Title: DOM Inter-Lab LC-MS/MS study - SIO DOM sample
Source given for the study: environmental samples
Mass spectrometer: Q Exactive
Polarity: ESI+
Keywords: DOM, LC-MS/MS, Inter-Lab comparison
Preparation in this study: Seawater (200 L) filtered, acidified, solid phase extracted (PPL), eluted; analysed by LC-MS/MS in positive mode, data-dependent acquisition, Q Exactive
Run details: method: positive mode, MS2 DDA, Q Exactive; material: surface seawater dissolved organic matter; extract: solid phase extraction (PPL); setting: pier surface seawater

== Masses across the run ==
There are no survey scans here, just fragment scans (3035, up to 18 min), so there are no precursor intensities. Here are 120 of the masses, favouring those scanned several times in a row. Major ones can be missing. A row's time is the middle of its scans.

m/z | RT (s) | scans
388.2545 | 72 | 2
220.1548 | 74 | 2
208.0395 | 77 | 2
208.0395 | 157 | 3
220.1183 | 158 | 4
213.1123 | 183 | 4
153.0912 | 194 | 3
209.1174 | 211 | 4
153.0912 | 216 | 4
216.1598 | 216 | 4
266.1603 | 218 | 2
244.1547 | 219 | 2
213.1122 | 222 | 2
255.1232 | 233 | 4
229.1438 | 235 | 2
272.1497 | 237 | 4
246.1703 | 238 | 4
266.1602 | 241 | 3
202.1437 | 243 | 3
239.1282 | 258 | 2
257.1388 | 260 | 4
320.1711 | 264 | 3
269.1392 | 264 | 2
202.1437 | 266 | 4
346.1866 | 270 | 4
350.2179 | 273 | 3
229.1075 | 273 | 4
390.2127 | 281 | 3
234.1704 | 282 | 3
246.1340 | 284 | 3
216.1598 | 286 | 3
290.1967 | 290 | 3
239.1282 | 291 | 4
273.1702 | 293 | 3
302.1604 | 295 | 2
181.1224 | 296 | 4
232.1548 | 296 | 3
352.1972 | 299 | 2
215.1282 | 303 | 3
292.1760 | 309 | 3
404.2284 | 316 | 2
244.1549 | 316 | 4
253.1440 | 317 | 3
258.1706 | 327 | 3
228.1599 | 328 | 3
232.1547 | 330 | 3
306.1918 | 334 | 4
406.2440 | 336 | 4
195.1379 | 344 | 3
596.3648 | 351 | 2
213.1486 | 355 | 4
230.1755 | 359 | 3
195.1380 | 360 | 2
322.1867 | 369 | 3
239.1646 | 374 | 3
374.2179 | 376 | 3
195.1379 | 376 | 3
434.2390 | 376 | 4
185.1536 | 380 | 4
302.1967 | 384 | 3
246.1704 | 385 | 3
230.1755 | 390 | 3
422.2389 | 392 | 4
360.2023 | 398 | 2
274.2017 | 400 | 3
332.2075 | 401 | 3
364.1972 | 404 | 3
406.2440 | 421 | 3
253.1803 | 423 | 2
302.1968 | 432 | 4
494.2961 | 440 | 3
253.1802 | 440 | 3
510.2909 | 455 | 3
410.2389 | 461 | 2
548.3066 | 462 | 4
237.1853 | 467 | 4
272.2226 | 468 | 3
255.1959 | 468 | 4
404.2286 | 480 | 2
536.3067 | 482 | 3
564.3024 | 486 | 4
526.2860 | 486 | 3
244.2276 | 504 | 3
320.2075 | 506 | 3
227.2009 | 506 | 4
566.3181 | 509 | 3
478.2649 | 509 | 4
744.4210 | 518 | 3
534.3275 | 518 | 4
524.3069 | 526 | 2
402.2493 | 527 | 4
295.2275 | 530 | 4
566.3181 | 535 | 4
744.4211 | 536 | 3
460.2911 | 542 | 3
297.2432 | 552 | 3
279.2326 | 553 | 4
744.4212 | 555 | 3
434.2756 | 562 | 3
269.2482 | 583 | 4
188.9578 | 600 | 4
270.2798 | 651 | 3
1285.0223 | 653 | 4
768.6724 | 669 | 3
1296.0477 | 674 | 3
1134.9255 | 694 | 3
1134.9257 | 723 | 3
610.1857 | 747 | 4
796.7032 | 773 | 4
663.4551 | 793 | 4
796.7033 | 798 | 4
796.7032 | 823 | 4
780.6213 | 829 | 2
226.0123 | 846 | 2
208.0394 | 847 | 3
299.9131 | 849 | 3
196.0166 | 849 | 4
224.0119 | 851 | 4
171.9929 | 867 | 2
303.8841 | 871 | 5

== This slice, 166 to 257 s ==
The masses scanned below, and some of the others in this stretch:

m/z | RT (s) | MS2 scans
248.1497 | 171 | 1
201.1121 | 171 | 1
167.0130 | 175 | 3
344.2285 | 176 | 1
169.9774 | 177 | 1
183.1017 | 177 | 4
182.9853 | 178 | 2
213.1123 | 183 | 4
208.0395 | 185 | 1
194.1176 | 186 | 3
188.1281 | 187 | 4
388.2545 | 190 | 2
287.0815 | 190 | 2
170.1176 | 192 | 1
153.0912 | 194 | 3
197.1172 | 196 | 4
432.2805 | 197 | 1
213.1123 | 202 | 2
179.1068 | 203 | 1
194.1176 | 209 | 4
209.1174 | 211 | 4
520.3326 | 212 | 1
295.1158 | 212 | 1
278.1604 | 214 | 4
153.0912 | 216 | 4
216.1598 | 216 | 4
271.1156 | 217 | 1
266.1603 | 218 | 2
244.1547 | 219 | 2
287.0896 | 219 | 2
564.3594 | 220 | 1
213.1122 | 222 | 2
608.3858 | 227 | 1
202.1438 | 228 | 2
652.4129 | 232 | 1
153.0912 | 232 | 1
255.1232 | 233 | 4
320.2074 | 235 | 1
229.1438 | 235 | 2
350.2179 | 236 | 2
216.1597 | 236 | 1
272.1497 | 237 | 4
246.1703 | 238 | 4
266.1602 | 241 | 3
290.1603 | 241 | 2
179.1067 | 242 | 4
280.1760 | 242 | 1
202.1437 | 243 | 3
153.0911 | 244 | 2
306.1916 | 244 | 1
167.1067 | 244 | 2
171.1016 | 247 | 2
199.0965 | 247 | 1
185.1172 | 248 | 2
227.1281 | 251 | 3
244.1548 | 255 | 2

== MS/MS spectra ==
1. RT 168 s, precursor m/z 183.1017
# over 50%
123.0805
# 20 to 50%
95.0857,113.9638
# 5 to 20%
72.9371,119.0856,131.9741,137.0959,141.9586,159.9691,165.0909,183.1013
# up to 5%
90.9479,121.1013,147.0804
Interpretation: C10H15O3+; most likely C10H14O3 as [M+H]+. No structure assigned.
Peak assignments: 95.0857 = C7H11+ (loss of C3H4O3) | 119.0856 = C9H11+ (loss of CH2O2 + H2O) | 165.0909 = C10H13O2+ (loss of H2O) | 183.1013 = precursor

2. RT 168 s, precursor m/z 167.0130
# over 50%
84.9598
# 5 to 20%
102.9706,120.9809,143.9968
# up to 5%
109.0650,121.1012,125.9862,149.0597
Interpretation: Reads as inorganic or metal-containing ion.

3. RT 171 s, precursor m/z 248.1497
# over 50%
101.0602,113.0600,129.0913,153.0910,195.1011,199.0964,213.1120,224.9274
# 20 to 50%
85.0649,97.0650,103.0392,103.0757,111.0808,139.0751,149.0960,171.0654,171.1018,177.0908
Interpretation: Ion formula probably C11H22NO5+.
Peak assignments: 85.0649 = C5H9O+ | 97.0650 = C6H9O+ | 101.0602 = C5H9O2+ | 103.0392 = C4H7O3+ | 103.0757 = C5H11O2+ | 111.0808 = C7H11O+ | 113.0600 = C6H9O2+ | 129.0913 = C7H13O2+ | 149.0960 = C10H13O+ | 153.0910 = C9H13O2+ | 171.0654 = C8H11O4+ | 171.1018 = C9H15O3+ (loss of C2H7NO2) | 177.0908 = C11H13O2+ | 195.1011 = C11H15O3+ (loss of 2 H2O + NH3) | 199.0964 = C10H15O4+ | 213.1120 = C11H17O4+ (loss of H2O + NH3)

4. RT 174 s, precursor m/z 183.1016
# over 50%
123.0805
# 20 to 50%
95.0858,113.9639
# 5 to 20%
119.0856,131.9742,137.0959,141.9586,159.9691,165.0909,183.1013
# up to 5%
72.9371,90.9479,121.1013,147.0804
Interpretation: C10H15O3+; most likely C10H14O3 as [M+H]+. No structure assigned.
Peak assignments: 95.0858 = C7H11+ (loss of C3H4O3) | 119.0856 = C9H11+ (loss of CH2O2 + H2O) | 165.0909 = C10H13O2+ (loss of H2O) | 183.1013 = precursor

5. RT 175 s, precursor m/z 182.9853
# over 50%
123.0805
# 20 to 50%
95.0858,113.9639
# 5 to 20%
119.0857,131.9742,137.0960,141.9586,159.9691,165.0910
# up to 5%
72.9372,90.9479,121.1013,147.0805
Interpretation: Unassigned.

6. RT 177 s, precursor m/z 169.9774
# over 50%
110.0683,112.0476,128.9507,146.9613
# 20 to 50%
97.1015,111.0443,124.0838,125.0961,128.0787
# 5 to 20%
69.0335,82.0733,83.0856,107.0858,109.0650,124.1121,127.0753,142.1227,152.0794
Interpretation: Probably not a sample metabolite as such: iron adduct ion, FeC4H6N2O2+.

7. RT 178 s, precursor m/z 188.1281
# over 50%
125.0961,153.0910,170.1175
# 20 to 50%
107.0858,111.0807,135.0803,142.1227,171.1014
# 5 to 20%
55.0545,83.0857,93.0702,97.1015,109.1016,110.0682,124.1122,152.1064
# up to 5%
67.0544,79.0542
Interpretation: Tentatively 9-amino-9-oxononanoic acid, NC(=O)CCCCCCCC(=O)O (C9H17NO3, [M+H]+). Class: Fatty Acyls.
Ranked candidates for C9H17NO3 [M+H]+: 9-amino-9-oxononanoic acid, NC(=O)CCCCCCCC(=O)O: 0.52 | 8-amino-7-oxononanoic acid, CC(N)C(=O)CCCCCC(=O)O: 0.07 | 8-amino-2-methyl-8-oxooctanoic acid, CC(CCCCCC(N)=O)C(=O)O: 0.05 | none of these: 0.36
Peak assignments: 55.0545 = C4H7+ | 67.0544 = C5H7+ | 79.0542 = C6H7+ | 83.0857 = C6H11+ | 93.0702 = C7H9+ | 97.1015 = C7H13+ (loss of C2H5NO3) | 107.0858 = C8H11+ | 109.1016 = C8H13+ (loss of CH5NO3) | 111.0807 = C7H11O+ (loss of C2H7NO2) | 124.1122 = C8H14N+ (loss of CH2O2 + H2O) | 135.0803 = C9H11O+ (loss of 2 H2O + NH3) | 142.1227 = C8H16NO+ (loss of CH2O2) | 152.1064 = C9H14NO+ (loss of 2 H2O) | 153.0910 = C9H13O2+ (loss of H2O + NH3) | 170.1175 = C9H16NO2+ (loss of H2O) | 171.1014 = C9H15O3+ (loss of NH3)

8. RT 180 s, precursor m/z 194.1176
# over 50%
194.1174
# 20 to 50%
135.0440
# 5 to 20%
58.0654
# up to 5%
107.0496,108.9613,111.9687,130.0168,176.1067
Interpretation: Tentatively (4-carboxyphenyl)methyl-trimethylazanium, C[N+](C)(C)Cc1ccc(C(=O)O)cc1 or a related isomer (C11H16NO2, [M]+).
Ranked candidates for C11H16NO2 [M]+: (4-carboxyphenyl)methyl-trimethylazanium, C[N+](C)(C)Cc1ccc(C(=O)O)cc1: 0.34 | (3-carboxyphenyl)methyl-trimethylazanium, C[N+](C)(C)Cc1cccc(C(=O)O)c1: 0.06 | none of these: 0.60
Peak assignments: 58.0654 = C3H8N+ | 107.0496 = C7H7O+ (loss of C4H9NO) | 135.0440 = C8H7O2+ (loss of C3H9N) | 176.1067 = C11H14NO+ (loss of H2O) | 194.1174 = precursor

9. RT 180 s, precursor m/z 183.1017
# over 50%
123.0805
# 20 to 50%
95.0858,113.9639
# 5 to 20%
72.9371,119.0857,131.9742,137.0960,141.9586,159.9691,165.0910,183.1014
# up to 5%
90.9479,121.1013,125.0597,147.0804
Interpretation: C10H15O3+; most likely C10H14O3 as [M+H]+. No structure assigned.
Peak assignments: 95.0858 = C7H11+ (loss of C3H4O3) | 119.0857 = C9H11+ (loss of CH2O2 + H2O) | 165.0910 = C10H13O2+ (loss of H2O) | 183.1014 = precursor

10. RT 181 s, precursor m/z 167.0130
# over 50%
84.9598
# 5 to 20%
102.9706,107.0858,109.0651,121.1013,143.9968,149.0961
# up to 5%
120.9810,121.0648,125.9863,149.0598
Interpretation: Reads as inorganic or metal-containing ion.

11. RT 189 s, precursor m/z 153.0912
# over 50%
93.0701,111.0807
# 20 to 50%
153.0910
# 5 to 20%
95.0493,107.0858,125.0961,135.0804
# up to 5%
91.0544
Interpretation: Ion formula C9H13O2+; adduct and structure open.
Peak assignments: 91.0544 = C7H7+ (loss of C2H6O2) | 93.0701 = C7H9+ (loss of C2H4O2) | 95.0493 = C6H7O+ (loss of C3H6O) | 107.0858 = C8H11+ (loss of CH2O2) | 111.0807 = C7H11O+ (loss of C2H2O) | 135.0804 = C9H11O+ (loss of H2O) | 153.0910 = precursor

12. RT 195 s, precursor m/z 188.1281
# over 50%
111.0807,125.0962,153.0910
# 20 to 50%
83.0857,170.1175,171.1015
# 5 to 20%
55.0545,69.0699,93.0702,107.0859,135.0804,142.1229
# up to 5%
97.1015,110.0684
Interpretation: Ion formula C9H18NO3+; adduct and structure open. Class: Lactones.
Peak assignments: 55.0545 = C4H7+ | 69.0699 = C5H9+ | 83.0857 = C6H11+ | 93.0702 = C7H9+ | 97.1015 = C7H13+ (loss of C2H5NO3) | 107.0859 = C8H11+ | 111.0807 = C7H11O+ (loss of C2H7NO2) | 135.0804 = C9H11O+ (loss of 2 H2O + NH3) | 153.0910 = C9H13O2+ (loss of H2O + NH3) | 170.1175 = C9H16NO2+ (loss of H2O) | 171.1015 = C9H15O3+ (loss of NH3)

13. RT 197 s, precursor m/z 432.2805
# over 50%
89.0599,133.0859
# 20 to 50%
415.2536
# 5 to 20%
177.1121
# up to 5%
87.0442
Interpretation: Nonaethylene glycol, OCCOCCOCCOCCOCCOCCOCCOCCOCCO or a close isomer (C18H38O10, [M+NH4]+). Class: Organooxygen compounds.
Ranked candidates for C18H38O10 [M+NH4]+: Nonaethylene glycol, OCCOCCOCCOCCOCCOCCOCCOCCOCCO: 0.44 | none of these: 0.56
Peak assignments: 87.0442 = C4H7O2+ | 89.0599 = C4H9O2+ | 133.0859 = C6H13O3+ | 177.1121 = C8H17O4+ | 415.2536 = C18H39O10+ (loss of NH3)

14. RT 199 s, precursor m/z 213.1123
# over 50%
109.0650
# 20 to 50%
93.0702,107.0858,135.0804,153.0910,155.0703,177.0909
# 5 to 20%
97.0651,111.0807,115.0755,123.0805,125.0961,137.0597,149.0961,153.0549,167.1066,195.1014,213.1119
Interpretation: Ion formula C11H17O4+; adduct and structure open.
Peak assignments: 93.0702 = C7H9+ | 97.0651 = C6H9O+ | 107.0858 = C8H11+ | 109.0650 = C7H9O+ | 111.0807 = C7H11O+ | 115.0755 = C6H11O2+ (loss of C5H6O2) | 135.0804 = C9H11O+ (loss of C2H6O3) | 137.0597 = C8H9O2+ (loss of C3H8O2) | 149.0961 = C10H13O+ (loss of CH2O2 + H2O) | 153.0549 = C8H9O3+ (loss of C3H8O) | 153.0910 = C9H13O2+ (loss of C2H4O2) | 155.0703 = C8H11O3+ (loss of C3H6O) | 167.1066 = C10H15O2+ (loss of CH2O2) | 177.0909 = C11H13O2+ (loss of 2 H2O) | 195.1014 = C11H15O3+ (loss of H2O) | 213.1119 = precursor

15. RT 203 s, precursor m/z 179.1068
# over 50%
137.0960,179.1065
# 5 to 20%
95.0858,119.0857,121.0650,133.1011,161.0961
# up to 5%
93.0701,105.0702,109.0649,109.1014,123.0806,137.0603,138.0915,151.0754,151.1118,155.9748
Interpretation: Ion formula C11H15O2+; adduct and structure open. Class: Organooxygen compounds.
Peak assignments: 93.0701 = C7H9+ (loss of C4H6O2) | 95.0858 = C7H11+ (loss of C4H4O2) | 105.0702 = C8H9+ (loss of C3H6O2) | 109.0649 = C7H9O+ (loss of C4H6O) | 109.1014 = C8H13+ (loss of C3H2O2) | 119.0857 = C9H11+ (loss of C2H4O2) | 121.0650 = C8H9O+ (loss of C3H6O) | 133.1011 = C10H13+ (loss of CH2O2) | 137.0603 = C8H9O2+ (loss of C3H6) | 161.0961 = C11H13O+ (loss of H2O) | 179.1065 = precursor

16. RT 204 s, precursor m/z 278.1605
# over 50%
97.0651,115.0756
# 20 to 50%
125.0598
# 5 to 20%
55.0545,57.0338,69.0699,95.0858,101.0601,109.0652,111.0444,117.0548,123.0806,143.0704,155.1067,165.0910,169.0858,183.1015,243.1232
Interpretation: C12H24NO6+; most likely C12H20O6 as [M+NH4]+. No structure assigned.
Peak assignments: 55.0545 = C4H7+ | 57.0338 = C3H5O+ | 69.0699 = C5H9+ | 95.0858 = C7H11+ | 97.0651 = C6H9O+ | 101.0601 = C5H9O2+ | 109.0652 = C7H9O+ | 111.0444 = C6H7O2+ | 115.0756 = C6H11O2+ | 117.0548 = C5H9O3+ | 143.0704 = C7H11O3+ | 155.1067 = C9H15O2+ | 165.0910 = C10H13O2+ | 183.1015 = C10H15O3+ | 243.1232 = C12H19O5+ (loss of H2O + NH3)

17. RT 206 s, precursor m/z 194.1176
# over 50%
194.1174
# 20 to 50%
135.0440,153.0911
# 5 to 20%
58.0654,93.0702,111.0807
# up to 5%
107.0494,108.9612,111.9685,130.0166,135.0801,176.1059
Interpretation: Ion formula C11H16NO2+; adduct and structure open.
Peak assignments: 58.0654 = C3H8N+ | 93.0702 = C7H9+ | 107.0494 = C7H7O+ (loss of C4H9NO) | 111.0807 = C7H11O+ (loss of C4H5NO) | 135.0440 = C8H7O2+ (loss of C3H9N) | 153.0911 = C9H13O2+ (loss of C2H3N) | 194.1174 = precursor

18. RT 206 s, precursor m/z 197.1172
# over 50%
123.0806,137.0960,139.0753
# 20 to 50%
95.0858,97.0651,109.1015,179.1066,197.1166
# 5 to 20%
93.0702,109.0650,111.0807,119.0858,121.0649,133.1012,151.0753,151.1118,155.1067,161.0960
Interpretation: Ion formula C11H17O3+; adduct and structure open.
Peak assignments: 93.0702 = C7H9+ | 95.0858 = C7H11+ | 97.0651 = C6H9O+ | 109.0650 = C7H9O+ (loss of C4H8O2) | 109.1015 = C8H13+ (loss of C3H4O3) | 111.0807 = C7H11O+ (loss of C4H6O2) | 119.0858 = C9H11+ (loss of C2H6O3) | 121.0649 = C8H9O+ (loss of C3H8O2) | 133.1012 = C10H13+ (loss of CH2O2 + H2O) | 151.0753 = C9H11O2+ (loss of C2H6O) | 151.1118 = C10H15O+ (loss of CH2O2) | 155.1067 = C9H15O2+ (loss of C2H2O) | 161.0960 = C11H13O+ (loss of 2 H2O) | 179.1066 = C11H15O2+ (loss of H2O) | 197.1166 = precursor

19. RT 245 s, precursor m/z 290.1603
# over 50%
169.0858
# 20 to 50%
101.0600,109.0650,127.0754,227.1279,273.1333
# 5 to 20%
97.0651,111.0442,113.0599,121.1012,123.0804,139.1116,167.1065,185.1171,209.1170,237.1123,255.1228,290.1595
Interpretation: Ion formula C13H24NO6+; adduct and structure open.
Peak assignments: 97.0651 = C6H9O+ | 101.0600 = C5H9O2+ | 109.0650 = C7H9O+ | 111.0442 = C6H7O2+ | 113.0599 = C6H9O2+ | 139.1116 = C9H15O+ | 167.1065 = C10H15O2+ | 185.1171 = C10H17O3+ | 209.1170 = C12H17O3+ | 227.1279 = C12H19O4+ (loss of CH5NO2) | 237.1123 = C13H17O4+ (loss of 2 H2O + NH3) | 255.1228 = C13H19O5+ (loss of H2O + NH3) | 273.1333 = C13H21O6+ (loss of NH3) | 290.1595 = precursor

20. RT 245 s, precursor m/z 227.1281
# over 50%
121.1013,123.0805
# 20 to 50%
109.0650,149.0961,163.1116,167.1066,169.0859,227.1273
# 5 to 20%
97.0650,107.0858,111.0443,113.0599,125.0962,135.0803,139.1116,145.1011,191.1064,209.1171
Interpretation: Ion formula C12H19O4+; adduct and structure open.
Peak assignments: 97.0650 = C6H9O+ | 107.0858 = C8H11+ | 109.0650 = C7H9O+ | 111.0443 = C6H7O2+ | 113.0599 = C6H9O2+ | 135.0803 = C9H11O+ (loss of C3H8O3) | 139.1116 = C9H15O+ (loss of C3H4O3) | 145.1011 = C11H13+ | 149.0961 = C10H13O+ (loss of C2H6O3) | 163.1116 = C11H15O+ (loss of CH2O2 + H2O) | 167.1066 = C10H15O2+ (loss of C2H4O2) | 191.1064 = C12H15O2+ (loss of 2 H2O) | 209.1171 = C12H17O3+ (loss of H2O) | 227.1273 = precursor

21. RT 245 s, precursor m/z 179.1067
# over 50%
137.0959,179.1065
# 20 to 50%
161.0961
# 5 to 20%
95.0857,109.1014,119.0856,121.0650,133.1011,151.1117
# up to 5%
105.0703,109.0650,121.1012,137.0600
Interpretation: Ion formula C11H15O2+; adduct and structure open. Class: Organooxygen compounds. Possibly formed in the source.
Peak assignments: 95.0857 = C7H11+ (loss of C4H4O2) | 109.0650 = C7H9O+ (loss of C4H6O) | 109.1014 = C8H13+ (loss of C3H2O2) | 119.0856 = C9H11+ (loss of C2H4O2) | 121.0650 = C8H9O+ (loss of C3H6O) | 133.1011 = C10H13+ (loss of CH2O2) | 151.1117 = C10H15O+ (loss of CO) | 161.0961 = C11H13O+ (loss of H2O) | 179.1065 = precursor

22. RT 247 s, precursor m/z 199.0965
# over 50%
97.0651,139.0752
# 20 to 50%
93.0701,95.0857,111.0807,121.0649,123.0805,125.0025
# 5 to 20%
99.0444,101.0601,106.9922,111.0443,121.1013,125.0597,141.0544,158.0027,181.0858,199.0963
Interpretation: C10H15O4+; most likely C10H14O4 as [M+H]+. No structure assigned.
Peak assignments: 93.0701 = C7H9+ | 95.0857 = C7H11+ | 97.0651 = C6H9O+ | 99.0444 = C5H7O2+ | 101.0601 = C5H9O2+ (loss of C5H6O2) | 111.0443 = C6H7O2+ (loss of C4H8O2) | 111.0807 = C7H11O+ (loss of C3H4O3) | 121.0649 = C8H9O+ (loss of C2H6O3) | 141.0544 = C7H9O3+ (loss of C3H6O) | 181.0858 = C10H13O3+ (loss of H2O) | 199.0963 = precursor

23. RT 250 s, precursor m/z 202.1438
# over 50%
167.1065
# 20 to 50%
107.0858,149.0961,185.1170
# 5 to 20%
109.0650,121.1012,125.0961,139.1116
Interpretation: C10H20NO3+; most likely C10H16O3 as [M+NH4]+. No structure assigned. Class: Lactones.
Ranked candidates for C10H16O3 [M+NH4]+: CC(=O)CCCCC1CCC(=O)O1 (in silico): 0.17 | CC(=O)CCC1CC(=O)OC1(C)C: 0.03 | 6,6-dimethyl-5-(2-oxopropyl)oxan-2-one, CC(=O)CC1CCC(=O)OC1(C)C: 0.03 | none of these: 0.77
Peak assignments: 107.0858 = C8H11+ | 109.0650 = C7H9O+ | 139.1116 = C9H15O+ (loss of CH5NO2) | 149.0961 = C10H13O+ (loss of 2 H2O + NH3) | 167.1065 = C10H15O2+ (loss of H2O + NH3) | 185.1170 = C10H17O3+ (loss of NH3)

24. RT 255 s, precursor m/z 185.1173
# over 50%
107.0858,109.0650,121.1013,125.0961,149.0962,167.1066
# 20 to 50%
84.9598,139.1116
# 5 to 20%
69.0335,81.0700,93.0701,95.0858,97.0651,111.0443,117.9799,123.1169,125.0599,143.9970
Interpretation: Comes out with scan 23, and together they fit one molecule, C10H16O3, as [M+NH4]+ there and [M+H]+ here. The ion is then C10H17O3+.
Peak assignments: 69.0335 = C4H5O+ | 81.0700 = C6H9+ | 93.0701 = C7H9+ (loss of C3H8O3) | 95.0858 = C7H11+ (loss of C3H6O3) | 97.0651 = C6H9O+ (loss of C4H8O2) | 107.0858 = C8H11+ (loss of C2H6O3) | 109.0650 = C7H9O+ (loss of C3H8O2) | 111.0443 = C6H7O2+ (loss of C4H10O) | 139.1116 = C9H15O+ (loss of CH2O2) | 149.0962 = C10H13O+ (loss of 2 H2O) | 167.1066 = C10H15O2+ (loss of H2O)

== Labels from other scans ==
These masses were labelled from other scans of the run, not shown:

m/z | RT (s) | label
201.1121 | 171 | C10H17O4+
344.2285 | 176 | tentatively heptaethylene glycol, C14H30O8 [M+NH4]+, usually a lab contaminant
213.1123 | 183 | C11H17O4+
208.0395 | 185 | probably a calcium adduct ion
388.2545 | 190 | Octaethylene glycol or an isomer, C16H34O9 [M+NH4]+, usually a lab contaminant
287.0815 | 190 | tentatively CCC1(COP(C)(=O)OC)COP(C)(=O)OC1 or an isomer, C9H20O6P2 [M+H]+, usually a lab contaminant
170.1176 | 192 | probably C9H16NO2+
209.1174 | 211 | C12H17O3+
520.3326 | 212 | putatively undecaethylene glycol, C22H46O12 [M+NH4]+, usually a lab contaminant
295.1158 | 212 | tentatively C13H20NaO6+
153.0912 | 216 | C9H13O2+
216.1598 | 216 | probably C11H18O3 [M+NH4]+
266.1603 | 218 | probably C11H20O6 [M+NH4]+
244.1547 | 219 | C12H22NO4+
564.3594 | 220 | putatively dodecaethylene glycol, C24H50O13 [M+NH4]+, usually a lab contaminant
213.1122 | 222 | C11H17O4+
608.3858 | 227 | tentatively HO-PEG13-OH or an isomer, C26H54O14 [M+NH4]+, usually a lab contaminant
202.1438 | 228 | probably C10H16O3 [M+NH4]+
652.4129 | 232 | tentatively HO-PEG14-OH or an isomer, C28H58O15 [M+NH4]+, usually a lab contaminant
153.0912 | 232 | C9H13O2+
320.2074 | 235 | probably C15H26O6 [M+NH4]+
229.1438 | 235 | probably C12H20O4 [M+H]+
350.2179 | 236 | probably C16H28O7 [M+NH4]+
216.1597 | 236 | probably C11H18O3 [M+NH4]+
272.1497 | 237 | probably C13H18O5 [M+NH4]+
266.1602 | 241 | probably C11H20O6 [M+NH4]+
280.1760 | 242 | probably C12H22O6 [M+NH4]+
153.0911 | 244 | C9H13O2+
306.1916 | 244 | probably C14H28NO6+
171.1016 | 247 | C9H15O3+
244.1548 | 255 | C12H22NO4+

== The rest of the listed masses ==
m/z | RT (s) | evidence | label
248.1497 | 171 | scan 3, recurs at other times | tentatively C11H22NO5+ (perhaps background, or a peak's tail)
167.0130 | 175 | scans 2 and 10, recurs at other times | probably an inorganic or metal-containing ion (perhaps background, or a peak's tail)
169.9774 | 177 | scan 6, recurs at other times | probably an iron adduct ion (perhaps background, or a peak's tail)
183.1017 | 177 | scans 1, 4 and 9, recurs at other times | probably C10H14O3 [M+H]+ (perhaps background, or a peak's tail)
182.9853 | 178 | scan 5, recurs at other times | unassigned (perhaps background, or a peak's tail)
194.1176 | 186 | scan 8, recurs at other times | tentatively (4-carboxyphenyl)methyl-trimethylazanium or an isomer, C11H16NO2 [M]+, usually a lab contaminant (perhaps background, or a peak's tail)
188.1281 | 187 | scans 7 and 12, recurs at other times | tentatively 9-amino-9-oxononanoic acid, C9H17NO3 [M+H]+ (perhaps background, or a peak's tail)
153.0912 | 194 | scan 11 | C9H13O2+
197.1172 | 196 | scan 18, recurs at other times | C11H17O3+ (perhaps background, or a peak's tail)
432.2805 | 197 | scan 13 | Nonaethylene glycol or an isomer, C18H38O10 [M+NH4]+, usually a lab contaminant
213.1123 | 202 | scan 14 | C11H17O4+
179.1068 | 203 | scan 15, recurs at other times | C11H15O2+ (perhaps background, or a peak's tail)
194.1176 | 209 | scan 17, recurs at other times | C11H16NO2+ (perhaps background, or a peak's tail)
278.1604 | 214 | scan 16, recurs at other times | probably C12H20O6 [M+NH4]+ (perhaps background, or a peak's tail)
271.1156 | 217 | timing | probably [M+Na]+ of the molecule that gives 266.1603 (C11H20O6)
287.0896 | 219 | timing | probably [M+K]+ of the molecule that gives 266.1603 (C11H20O6)
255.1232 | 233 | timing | probably [M+H]+ of the molecule that gives 272.1497 (C13H18O5)
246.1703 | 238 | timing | probably [M+NH4]+ of the molecule that gives 229.1438 (C12H20O4)
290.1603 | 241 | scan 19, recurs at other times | C13H24NO6+ (perhaps background, or a peak's tail)
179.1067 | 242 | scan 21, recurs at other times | C11H15O2+ (perhaps background, or a peak's tail)
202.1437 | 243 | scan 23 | probably C10H16O3 [M+NH4]+
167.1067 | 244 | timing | probably [M+H-H2O]+ of the molecule that gives 202.1437 (C10H16O3)
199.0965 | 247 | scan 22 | probably C10H14O4 [M+H]+
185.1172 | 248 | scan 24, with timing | probably [M+H]+ of the molecule that gives 202.1437 (C10H16O3)
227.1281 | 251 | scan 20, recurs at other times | C12H19O4+ (perhaps background, or a peak's tail)

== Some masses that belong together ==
- At 218 s, 3 masses probably come from one molecule, C11H20O6: 266.1603 [M+NH4]+, 271.1156 [M+Na]+ and 287.0896 [M+K]+.
- At 235 s, 2 masses probably come from one molecule, C12H20O4: 229.1438 [M+H]+ and 246.1703 [M+NH4]+.
- At 237 s, 2 masses probably come from one molecule, C13H18O5: 272.1497 [M+NH4]+ and 255.1232 [M+H]+.
- At 243 s, 3 masses probably come from one molecule, C10H16O3: 202.1437 [M+NH4]+, 185.1172 [M+H]+ and 167.1067 [M+H-H2O]+.